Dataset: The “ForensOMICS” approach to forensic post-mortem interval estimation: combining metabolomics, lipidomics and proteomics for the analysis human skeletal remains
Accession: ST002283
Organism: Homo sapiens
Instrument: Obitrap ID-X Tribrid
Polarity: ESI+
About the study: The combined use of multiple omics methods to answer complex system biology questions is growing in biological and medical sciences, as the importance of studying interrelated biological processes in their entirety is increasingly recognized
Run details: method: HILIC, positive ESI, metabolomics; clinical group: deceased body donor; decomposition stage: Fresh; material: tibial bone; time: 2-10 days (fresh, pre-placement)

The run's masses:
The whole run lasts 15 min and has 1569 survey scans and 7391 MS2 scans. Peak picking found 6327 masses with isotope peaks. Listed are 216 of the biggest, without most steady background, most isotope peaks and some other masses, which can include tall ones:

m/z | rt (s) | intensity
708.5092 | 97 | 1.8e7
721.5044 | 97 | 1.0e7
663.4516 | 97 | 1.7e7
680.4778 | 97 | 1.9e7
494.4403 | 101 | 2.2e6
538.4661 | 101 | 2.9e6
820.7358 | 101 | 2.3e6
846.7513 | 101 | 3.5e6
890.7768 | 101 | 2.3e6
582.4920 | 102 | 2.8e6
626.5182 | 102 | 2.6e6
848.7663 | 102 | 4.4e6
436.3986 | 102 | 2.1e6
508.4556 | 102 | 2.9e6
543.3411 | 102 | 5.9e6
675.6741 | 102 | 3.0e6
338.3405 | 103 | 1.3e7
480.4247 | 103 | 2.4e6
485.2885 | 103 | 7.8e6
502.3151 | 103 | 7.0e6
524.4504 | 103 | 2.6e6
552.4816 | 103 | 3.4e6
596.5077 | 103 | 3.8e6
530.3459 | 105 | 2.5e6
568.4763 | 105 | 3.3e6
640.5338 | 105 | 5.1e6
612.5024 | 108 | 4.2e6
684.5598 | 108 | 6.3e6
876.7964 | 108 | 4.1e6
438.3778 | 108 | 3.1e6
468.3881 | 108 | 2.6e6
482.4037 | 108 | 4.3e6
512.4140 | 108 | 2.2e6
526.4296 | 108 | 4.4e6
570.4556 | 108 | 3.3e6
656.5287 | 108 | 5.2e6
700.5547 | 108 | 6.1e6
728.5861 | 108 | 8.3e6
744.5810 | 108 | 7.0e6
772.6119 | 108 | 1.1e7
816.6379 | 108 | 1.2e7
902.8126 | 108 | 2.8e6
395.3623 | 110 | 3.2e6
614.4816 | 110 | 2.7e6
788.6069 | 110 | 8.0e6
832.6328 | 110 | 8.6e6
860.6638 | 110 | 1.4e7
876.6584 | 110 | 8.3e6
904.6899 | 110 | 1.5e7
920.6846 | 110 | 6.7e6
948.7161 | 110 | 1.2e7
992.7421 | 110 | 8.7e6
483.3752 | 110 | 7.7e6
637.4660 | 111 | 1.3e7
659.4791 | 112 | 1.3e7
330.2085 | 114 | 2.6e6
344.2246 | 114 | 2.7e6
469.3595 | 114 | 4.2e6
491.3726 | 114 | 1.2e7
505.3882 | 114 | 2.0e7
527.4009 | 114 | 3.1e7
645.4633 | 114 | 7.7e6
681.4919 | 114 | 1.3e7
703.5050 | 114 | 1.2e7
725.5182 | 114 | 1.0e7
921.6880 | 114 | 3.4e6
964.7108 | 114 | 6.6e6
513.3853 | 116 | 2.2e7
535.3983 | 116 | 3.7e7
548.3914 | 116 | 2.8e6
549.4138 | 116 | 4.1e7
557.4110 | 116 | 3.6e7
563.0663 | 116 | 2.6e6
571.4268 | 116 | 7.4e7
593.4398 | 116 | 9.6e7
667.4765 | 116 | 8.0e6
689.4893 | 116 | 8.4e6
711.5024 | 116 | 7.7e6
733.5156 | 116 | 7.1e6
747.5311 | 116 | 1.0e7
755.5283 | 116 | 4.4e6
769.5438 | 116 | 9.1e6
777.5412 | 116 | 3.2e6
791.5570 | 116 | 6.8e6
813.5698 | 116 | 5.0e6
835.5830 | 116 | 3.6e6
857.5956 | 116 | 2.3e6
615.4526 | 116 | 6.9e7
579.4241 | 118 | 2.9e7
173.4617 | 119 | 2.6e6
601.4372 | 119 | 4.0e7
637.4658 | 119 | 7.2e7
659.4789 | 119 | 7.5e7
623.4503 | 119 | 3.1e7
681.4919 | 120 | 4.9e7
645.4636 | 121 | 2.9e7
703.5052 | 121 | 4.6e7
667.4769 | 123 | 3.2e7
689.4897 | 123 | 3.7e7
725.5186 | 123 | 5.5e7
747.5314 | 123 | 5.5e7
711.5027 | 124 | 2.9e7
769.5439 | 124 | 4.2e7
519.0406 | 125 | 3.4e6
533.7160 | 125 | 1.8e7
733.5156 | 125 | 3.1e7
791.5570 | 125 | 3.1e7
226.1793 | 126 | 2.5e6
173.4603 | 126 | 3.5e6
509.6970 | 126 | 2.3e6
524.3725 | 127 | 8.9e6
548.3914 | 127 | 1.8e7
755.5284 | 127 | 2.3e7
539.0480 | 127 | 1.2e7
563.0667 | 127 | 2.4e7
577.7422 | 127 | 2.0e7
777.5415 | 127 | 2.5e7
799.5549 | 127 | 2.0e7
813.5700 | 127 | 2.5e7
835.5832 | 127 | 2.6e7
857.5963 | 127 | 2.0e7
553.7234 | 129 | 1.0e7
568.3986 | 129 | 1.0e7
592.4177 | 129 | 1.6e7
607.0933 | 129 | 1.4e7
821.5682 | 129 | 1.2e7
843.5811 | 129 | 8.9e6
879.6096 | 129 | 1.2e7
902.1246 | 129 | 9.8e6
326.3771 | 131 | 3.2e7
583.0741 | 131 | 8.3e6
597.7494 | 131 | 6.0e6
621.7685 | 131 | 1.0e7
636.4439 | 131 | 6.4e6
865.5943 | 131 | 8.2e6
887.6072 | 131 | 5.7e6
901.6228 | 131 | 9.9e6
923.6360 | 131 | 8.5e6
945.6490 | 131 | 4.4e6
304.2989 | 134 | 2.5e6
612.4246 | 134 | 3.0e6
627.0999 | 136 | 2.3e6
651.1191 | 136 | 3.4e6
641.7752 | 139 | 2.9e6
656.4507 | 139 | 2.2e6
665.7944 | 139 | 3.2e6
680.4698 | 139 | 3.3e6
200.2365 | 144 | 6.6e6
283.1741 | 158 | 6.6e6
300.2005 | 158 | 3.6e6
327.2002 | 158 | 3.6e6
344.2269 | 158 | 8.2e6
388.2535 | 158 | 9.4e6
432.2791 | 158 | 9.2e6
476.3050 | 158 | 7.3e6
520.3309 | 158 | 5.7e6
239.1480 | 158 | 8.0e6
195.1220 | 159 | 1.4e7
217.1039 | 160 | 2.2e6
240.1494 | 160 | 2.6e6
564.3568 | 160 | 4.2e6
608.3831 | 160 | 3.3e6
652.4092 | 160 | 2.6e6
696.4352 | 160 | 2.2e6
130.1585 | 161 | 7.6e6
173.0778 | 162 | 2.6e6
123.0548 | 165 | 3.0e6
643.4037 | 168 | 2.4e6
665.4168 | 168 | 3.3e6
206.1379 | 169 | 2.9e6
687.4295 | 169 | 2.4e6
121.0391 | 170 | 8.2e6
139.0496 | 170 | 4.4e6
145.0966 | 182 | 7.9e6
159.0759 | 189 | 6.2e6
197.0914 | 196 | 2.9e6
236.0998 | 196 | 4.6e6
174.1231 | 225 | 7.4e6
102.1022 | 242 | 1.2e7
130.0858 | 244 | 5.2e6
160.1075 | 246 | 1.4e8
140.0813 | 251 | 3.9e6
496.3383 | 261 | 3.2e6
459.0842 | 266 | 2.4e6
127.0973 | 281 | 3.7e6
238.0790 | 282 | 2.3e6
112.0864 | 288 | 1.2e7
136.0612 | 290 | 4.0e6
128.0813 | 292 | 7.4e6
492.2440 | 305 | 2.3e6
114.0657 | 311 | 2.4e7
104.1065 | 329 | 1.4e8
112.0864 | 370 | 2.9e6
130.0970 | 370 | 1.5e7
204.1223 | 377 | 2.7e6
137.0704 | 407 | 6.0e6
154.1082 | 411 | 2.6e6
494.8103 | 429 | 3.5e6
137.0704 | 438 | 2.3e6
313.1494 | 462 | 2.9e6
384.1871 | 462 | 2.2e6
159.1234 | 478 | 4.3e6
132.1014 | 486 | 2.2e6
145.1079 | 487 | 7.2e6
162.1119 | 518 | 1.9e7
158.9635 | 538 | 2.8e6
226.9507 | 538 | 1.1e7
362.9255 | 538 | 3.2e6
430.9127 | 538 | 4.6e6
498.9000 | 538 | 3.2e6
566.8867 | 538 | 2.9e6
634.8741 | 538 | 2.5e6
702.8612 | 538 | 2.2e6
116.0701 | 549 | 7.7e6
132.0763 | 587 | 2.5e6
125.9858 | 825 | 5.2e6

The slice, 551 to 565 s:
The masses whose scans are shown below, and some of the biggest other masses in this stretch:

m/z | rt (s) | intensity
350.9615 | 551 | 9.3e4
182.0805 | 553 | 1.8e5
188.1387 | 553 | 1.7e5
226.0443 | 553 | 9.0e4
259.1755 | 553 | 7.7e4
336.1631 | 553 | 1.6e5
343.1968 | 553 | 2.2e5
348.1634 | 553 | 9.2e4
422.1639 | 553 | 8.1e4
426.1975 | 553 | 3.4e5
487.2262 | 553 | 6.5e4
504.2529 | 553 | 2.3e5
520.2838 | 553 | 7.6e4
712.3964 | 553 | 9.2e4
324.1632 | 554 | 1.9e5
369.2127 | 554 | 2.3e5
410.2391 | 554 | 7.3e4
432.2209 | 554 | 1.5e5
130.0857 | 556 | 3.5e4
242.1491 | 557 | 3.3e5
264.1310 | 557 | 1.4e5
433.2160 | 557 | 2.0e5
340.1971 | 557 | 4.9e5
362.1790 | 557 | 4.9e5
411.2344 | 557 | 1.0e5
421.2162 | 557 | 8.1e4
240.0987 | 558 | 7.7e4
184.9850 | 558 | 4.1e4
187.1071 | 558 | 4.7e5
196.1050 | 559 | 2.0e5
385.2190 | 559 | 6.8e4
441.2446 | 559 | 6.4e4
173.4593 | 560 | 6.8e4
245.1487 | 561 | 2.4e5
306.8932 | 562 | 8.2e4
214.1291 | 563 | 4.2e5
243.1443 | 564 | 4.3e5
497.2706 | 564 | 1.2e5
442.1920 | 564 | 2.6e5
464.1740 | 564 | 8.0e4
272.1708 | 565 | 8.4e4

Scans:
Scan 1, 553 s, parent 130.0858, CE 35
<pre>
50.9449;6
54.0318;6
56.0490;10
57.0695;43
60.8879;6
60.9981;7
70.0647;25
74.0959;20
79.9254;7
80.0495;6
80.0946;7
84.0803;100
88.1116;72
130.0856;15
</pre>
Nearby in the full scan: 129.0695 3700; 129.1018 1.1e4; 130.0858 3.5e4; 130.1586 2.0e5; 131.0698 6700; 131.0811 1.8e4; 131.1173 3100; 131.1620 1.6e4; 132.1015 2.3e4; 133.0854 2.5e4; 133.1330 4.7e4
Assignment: Ion C6H12NO2+, likely [M+H]+ of C6H11NO2; structure open. Estimated probability 0.93.
Structure candidates for C6H11NO2 [M+H]+, most likely first: 2-iminohexanoic acid, CCCCC(=N)C(=O)O 4%; 2-imino-3-methylpentanoic acid, CCC(C)C(=N)C(=O)O 4%; Pipecolic acid, O=C(O)C1CCCCN1 3%; not listed 89%
Peak formulas, by exact mass: 56.0490: C3H6N+; 57.0695: C4H9+; 70.0647: C4H8N+; 74.0959: C4H12N+; 80.0495: C5H6N+; 84.0803: C5H10N+; 130.0856: precursor

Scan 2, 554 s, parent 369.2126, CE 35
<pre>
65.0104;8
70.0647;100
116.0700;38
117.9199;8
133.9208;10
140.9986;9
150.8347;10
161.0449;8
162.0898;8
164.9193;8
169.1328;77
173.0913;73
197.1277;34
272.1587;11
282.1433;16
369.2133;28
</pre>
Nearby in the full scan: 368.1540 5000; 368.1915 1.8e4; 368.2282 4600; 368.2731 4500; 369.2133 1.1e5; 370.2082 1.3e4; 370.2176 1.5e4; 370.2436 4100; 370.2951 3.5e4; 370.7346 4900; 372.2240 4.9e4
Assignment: [M+H]+ of C17H28N4O5; probably Pro-Val-Gly-Pro, CC(C)C(NC(=O)C1CCCN1)C(=O)NCC(=O)N1CCCC1C(=O)O or a near isomer. Estimated probability 0.71.
Peak formulas, by exact mass: 70.0647: C4H8N+; 116.0700: C5H10NO2+; 161.0449: C7H5N4O+; 162.0898: C10H12NO+; 169.1328: C9H17N2O+; 173.0913: C7H13N2O3+; 197.1277: C10H17N2O2+; 272.1587: C12H22N3O4+; 282.1433: C13H20N3O4+; 369.2133: precursor

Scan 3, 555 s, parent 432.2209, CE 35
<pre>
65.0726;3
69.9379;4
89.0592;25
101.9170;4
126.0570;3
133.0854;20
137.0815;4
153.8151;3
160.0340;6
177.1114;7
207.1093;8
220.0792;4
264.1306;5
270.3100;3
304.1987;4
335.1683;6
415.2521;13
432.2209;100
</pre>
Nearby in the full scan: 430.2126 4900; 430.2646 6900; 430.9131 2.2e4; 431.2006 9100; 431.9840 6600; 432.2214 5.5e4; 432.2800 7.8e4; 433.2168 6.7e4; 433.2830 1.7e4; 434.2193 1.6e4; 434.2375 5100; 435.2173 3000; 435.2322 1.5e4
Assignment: Tentative composition C20H34NO9+. The call may need more than this one scan. Estimated probability 0.78. The spectrum may be mixed.
Peak formulas, by exact mass: 89.0592: C4H9O2+; 133.0854: C6H13O3+; 177.1114: C8H17O4+; 335.1683: C15H27O8+; 432.2209: precursor

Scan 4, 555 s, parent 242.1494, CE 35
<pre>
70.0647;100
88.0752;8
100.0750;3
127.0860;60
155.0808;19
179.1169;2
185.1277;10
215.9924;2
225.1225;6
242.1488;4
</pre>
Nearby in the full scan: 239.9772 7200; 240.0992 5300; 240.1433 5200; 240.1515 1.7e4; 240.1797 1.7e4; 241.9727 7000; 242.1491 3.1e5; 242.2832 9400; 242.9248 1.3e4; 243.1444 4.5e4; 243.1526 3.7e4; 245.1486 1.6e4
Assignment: [M+H]+ of C11H19N3O3; a weak lead is NCC(=O)N1CCCC1C(=O)N1CCOCC1 or something close to it. Estimated probability 0.54. Likely class: Carboxylic acids and derivatives.
Peak formulas, by exact mass: 70.0647: C4H8N+; 88.0752: C4H10NO+; 127.0860: C6H11N2O+; 155.0808: C7H11N2O2+; 185.1277: C9H17N2O2+; 225.1225: C11H17N2O3+; 242.1488: precursor

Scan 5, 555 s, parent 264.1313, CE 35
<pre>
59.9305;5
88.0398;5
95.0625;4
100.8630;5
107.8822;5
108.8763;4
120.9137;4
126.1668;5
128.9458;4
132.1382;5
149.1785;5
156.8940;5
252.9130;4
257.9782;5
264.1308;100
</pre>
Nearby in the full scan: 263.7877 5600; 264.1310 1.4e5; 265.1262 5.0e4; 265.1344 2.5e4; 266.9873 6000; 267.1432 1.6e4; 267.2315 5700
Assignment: The ion is C11H19N3NaO3+. Another ion of the same compound would help confirm this.

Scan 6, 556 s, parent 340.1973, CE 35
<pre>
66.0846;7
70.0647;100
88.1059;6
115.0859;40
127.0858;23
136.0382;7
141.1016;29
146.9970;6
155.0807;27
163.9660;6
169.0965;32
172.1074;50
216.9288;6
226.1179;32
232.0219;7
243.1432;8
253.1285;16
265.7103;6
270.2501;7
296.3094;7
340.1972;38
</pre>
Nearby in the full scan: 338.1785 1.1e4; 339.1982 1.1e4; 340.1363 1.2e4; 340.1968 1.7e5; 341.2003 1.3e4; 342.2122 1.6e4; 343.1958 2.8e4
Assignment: Ion C15H26N5O4+, likely [M+H]+ of C15H25N5O4; structure open. Estimated probability 0.98. Likely class: Polypeptides.
Structure candidates for C15H25N5O4 [M+H]+, most likely first: CC(NC(=O)C1CCCN1)C(=O)NCC(=O)N1CCCC1C(N)=O (in silico) 15%; not listed 85%
Peak formulas, by exact mass: 70.0647: C4H8N+; 115.0859: C5H11N2O+; 127.0858: C6H11N2O+; 136.0382: C7H6NO2+; 141.1016: C7H13N2O+; 155.0807: C7H11N2O2+; 169.0965: C8H13N2O2+; 172.1074: C7H14N3O2+; 226.1179: C10H16N3O3+; 243.1432: C10H19N4O3+; 253.1285: C11H17N4O3+; 340.1972: precursor

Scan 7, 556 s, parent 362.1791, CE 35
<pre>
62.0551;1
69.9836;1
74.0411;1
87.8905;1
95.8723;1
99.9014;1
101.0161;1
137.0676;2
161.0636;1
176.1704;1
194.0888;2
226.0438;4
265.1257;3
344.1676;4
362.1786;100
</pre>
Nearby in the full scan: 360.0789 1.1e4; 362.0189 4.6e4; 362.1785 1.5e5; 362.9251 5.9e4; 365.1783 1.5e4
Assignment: Comes out with scan 6, and together they fit one molecule, C15H25N5O4, as [M+H]+ there and [M+Na]+ here. That would make the ion C15H25N5NaO4+.

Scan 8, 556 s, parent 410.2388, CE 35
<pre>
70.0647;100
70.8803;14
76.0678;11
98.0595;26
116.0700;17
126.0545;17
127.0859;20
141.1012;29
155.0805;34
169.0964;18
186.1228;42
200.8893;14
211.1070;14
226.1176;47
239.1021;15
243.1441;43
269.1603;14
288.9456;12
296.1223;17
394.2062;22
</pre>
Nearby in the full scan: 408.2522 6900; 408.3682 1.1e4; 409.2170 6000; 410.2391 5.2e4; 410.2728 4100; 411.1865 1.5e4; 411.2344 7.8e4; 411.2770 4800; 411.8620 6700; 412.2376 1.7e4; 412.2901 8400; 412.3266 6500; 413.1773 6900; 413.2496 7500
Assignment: Tentative composition C19H32N5O5+. Another ion of the same compound would help confirm this. Estimated probability 0.72.
Peak formulas, by exact mass: 70.0647: C4H8N+; 98.0595: C5H8NO+; 116.0700: C5H10NO2+; 126.0545: C6H8NO2+; 127.0859: C6H11N2O+; 141.1012: C7H13N2O+; 155.0805: C7H11N2O2+; 169.0964: C8H13N2O2+; 186.1228: C8H16N3O2+; 211.1070: C10H15N2O3+; 226.1176: C10H16N3O3+; 239.1021: C11H15N2O4+; 243.1441: C10H19N4O3+; 296.1223: C13H18N3O5+; 394.2062: C18H28N5O5+

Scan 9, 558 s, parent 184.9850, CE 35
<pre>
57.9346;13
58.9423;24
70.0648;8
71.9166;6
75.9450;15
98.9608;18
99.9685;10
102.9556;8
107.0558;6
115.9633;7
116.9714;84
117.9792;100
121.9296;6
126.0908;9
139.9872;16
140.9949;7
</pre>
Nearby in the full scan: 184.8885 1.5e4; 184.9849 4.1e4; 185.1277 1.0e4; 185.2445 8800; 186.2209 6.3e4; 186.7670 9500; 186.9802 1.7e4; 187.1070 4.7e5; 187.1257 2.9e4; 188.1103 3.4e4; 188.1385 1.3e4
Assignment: Reads as inorganic or metal-containing ion. Estimated probability 0.80.

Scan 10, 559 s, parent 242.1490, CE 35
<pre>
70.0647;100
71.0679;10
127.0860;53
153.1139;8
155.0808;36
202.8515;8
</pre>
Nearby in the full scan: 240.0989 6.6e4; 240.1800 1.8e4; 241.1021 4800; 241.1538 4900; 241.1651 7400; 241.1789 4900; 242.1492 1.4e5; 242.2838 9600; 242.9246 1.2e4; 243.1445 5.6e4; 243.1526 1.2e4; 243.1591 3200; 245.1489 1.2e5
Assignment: The ion is C11H20N3O3+. Estimated probability 1.00.
Peak formulas, by exact mass: 70.0647: C4H8N+; 127.0860: C6H11N2O+; 155.0808: C7H11N2O2+

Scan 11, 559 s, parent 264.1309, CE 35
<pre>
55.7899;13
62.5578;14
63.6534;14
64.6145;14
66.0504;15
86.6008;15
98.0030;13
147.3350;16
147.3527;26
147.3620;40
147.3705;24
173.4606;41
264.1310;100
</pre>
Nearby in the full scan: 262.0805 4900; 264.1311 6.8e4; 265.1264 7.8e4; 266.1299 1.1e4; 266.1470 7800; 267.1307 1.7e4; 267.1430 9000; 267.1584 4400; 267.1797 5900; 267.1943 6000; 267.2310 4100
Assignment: The ion is C11H19N3NaO3+. Another ion of the same compound would help confirm this. Much of the strong signal is not assigned to this ion.

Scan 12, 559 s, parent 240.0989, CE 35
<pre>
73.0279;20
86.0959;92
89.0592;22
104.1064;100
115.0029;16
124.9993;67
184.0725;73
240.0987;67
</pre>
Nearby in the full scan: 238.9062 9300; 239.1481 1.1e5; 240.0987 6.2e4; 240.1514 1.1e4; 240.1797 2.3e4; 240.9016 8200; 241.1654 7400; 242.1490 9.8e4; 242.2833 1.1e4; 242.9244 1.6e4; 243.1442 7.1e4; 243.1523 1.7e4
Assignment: Tentative composition C8H19NO5P+. Estimated probability 0.62.
Peak formulas, by exact mass: 73.0279: C3H5O2+; 86.0959: C5H12N+; 89.0592: C4H9O2+; 104.1064: C5H14NO+; 124.9993: C2H6O4P+; 184.0725: C5H15NO4P+; 240.0987: precursor

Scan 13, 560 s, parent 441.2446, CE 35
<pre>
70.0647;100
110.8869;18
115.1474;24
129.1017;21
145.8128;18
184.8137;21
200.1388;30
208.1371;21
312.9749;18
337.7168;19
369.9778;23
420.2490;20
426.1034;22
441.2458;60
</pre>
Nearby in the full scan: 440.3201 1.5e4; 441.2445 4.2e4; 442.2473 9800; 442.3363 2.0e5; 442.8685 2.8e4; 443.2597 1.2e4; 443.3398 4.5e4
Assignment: Unassigned.

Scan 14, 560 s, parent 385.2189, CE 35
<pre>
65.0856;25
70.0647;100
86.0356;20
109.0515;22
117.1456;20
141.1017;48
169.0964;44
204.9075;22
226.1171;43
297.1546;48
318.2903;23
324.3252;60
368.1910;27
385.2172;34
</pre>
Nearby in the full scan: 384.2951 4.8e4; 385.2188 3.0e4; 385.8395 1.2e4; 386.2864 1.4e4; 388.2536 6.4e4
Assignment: Precursor loses NH3 to 368.1910.

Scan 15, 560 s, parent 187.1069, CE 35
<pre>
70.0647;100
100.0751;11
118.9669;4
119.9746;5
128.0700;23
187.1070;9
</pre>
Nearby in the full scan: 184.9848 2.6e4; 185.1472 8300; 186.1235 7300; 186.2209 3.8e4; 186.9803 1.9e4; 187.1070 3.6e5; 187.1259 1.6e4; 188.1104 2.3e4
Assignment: Ion C8H15N2O3+, likely [M+H]+ of C8H14N2O3; structure open. Estimated probability 0.93.
Structure candidates for C8H14N2O3 [M+H]+, most likely first: H-pro-ala-oh, CC(NC(=O)C1CCCN1)C(=O)O 38%; Alanyl-proline, CC(N)C(=O)N1CCCC1C(=O)O 4%; not listed 58%
Peak formulas, by exact mass: 70.0647: C4H8N+; 100.0751: C5H10NO+; 128.0700: C6H10NO2+; 187.1070: precursor

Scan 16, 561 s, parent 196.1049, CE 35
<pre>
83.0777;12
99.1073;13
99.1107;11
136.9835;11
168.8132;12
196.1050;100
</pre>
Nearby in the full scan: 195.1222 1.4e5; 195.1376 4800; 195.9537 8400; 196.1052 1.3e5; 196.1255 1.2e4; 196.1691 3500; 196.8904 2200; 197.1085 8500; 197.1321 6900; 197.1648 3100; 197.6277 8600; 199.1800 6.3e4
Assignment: The ion is C7H15N3NaO2+. Another ion of the same compound would help confirm this.

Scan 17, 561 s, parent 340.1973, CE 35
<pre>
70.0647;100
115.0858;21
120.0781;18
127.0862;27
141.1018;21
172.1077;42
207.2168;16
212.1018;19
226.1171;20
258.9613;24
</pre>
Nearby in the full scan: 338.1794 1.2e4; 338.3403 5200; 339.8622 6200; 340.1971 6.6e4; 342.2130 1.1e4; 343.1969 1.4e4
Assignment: Ion C15H26N5O4+, likely [M+H]+ of C15H25N5O4; structure open. Estimated probability 0.95.
Structure candidates for C15H25N5O4 [M+H]+, most likely first: CC(NC(=O)C1CCCN1)C(=O)NCC(=O)N1CCCC1C(N)=O (in silico) 15%; not listed 85%
Peak formulas, by exact mass: 70.0647: C4H8N+; 115.0858: C5H11N2O+; 127.0862: C6H11N2O+; 141.1018: C7H13N2O+; 172.1077: C7H14N3O2+; 212.1018: C9H14N3O3+; 226.1171: C10H16N3O3+

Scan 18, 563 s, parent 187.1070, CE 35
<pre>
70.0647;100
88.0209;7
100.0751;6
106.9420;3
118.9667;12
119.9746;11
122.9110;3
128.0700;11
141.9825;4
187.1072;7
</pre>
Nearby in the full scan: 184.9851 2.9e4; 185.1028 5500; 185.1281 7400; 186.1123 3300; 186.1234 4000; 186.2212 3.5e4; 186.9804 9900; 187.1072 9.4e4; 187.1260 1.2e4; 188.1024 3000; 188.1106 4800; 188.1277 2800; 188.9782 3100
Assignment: Ion C8H15N2O3+, likely [M+H]+ of C8H14N2O3; structure open. Estimated probability 0.95.
Structure candidates for C8H14N2O3 [M+H]+, most likely first: H-pro-ala-oh, CC(NC(=O)C1CCCN1)C(=O)O 38%; Alanyl-proline, CC(N)C(=O)N1CCCC1C(=O)O 4%; not listed 58%
Peak formulas, by exact mass: 70.0647: C4H8N+; 100.0751: C5H10NO+; 128.0700: C6H10NO2+; 187.1072: precursor

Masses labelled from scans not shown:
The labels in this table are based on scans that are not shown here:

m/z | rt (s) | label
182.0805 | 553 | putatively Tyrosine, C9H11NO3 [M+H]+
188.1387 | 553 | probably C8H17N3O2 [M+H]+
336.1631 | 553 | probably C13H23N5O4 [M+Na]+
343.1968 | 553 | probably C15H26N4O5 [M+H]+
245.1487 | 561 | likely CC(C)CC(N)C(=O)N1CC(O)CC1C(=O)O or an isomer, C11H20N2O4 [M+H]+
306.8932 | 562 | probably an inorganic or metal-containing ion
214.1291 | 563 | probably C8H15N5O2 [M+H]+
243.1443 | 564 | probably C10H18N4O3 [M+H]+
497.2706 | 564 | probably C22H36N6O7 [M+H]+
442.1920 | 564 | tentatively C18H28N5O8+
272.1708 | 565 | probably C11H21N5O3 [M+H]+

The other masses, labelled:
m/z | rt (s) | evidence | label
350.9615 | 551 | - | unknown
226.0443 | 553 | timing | probably [M+2Na-H]+ of the molecule that gives 182.0805 (putatively Tyrosine)
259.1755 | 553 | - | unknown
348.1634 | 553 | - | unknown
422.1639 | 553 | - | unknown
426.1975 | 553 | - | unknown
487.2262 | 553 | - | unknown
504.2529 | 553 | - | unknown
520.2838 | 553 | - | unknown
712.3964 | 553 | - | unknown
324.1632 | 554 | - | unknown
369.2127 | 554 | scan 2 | likely Pro-Val-Gly-Pro or an isomer, C17H28N4O5 [M+H]+
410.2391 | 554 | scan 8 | tentatively C19H32N5O5+
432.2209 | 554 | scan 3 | tentatively C20H34NO9+ (the spectrum may be mixed)
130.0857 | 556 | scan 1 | probably C6H11NO2 [M+H]+
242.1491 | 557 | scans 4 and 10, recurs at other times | tentatively NCC(=O)N1CCCC1C(=O)N1CCOCC1 or an isomer, C11H19N3O3 [M+H]+ (perhaps background, or a peak's tail)
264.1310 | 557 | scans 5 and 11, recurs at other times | probably C11H19N3NaO3+ (perhaps background, or a peak's tail)
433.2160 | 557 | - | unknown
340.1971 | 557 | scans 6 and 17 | probably C15H25N5O4 [M+H]+
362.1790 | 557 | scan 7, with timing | probably [M+Na]+ of the molecule that gives 340.1971 (C15H25N5O4)
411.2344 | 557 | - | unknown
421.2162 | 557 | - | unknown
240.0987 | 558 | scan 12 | tentatively C8H19NO5P+
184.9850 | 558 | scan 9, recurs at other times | probably an inorganic or metal-containing ion (perhaps background, or a peak's tail)
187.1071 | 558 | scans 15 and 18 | probably C8H14N2O3 [M+H]+
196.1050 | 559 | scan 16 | probably C7H15N3NaO2+
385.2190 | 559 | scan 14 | unknown
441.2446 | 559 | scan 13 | unknown
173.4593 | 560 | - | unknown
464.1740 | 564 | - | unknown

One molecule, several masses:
- At 553 s, 2 masses probably come from one molecule, putatively Tyrosine (C9H11NO3): 182.0805 [M+H]+ and 226.0443 [M+2Na-H]+.
- At 557 s, 2 masses probably come from one molecule, C15H25N5O4: 340.1971 [M+H]+ and 362.1790 [M+Na]+.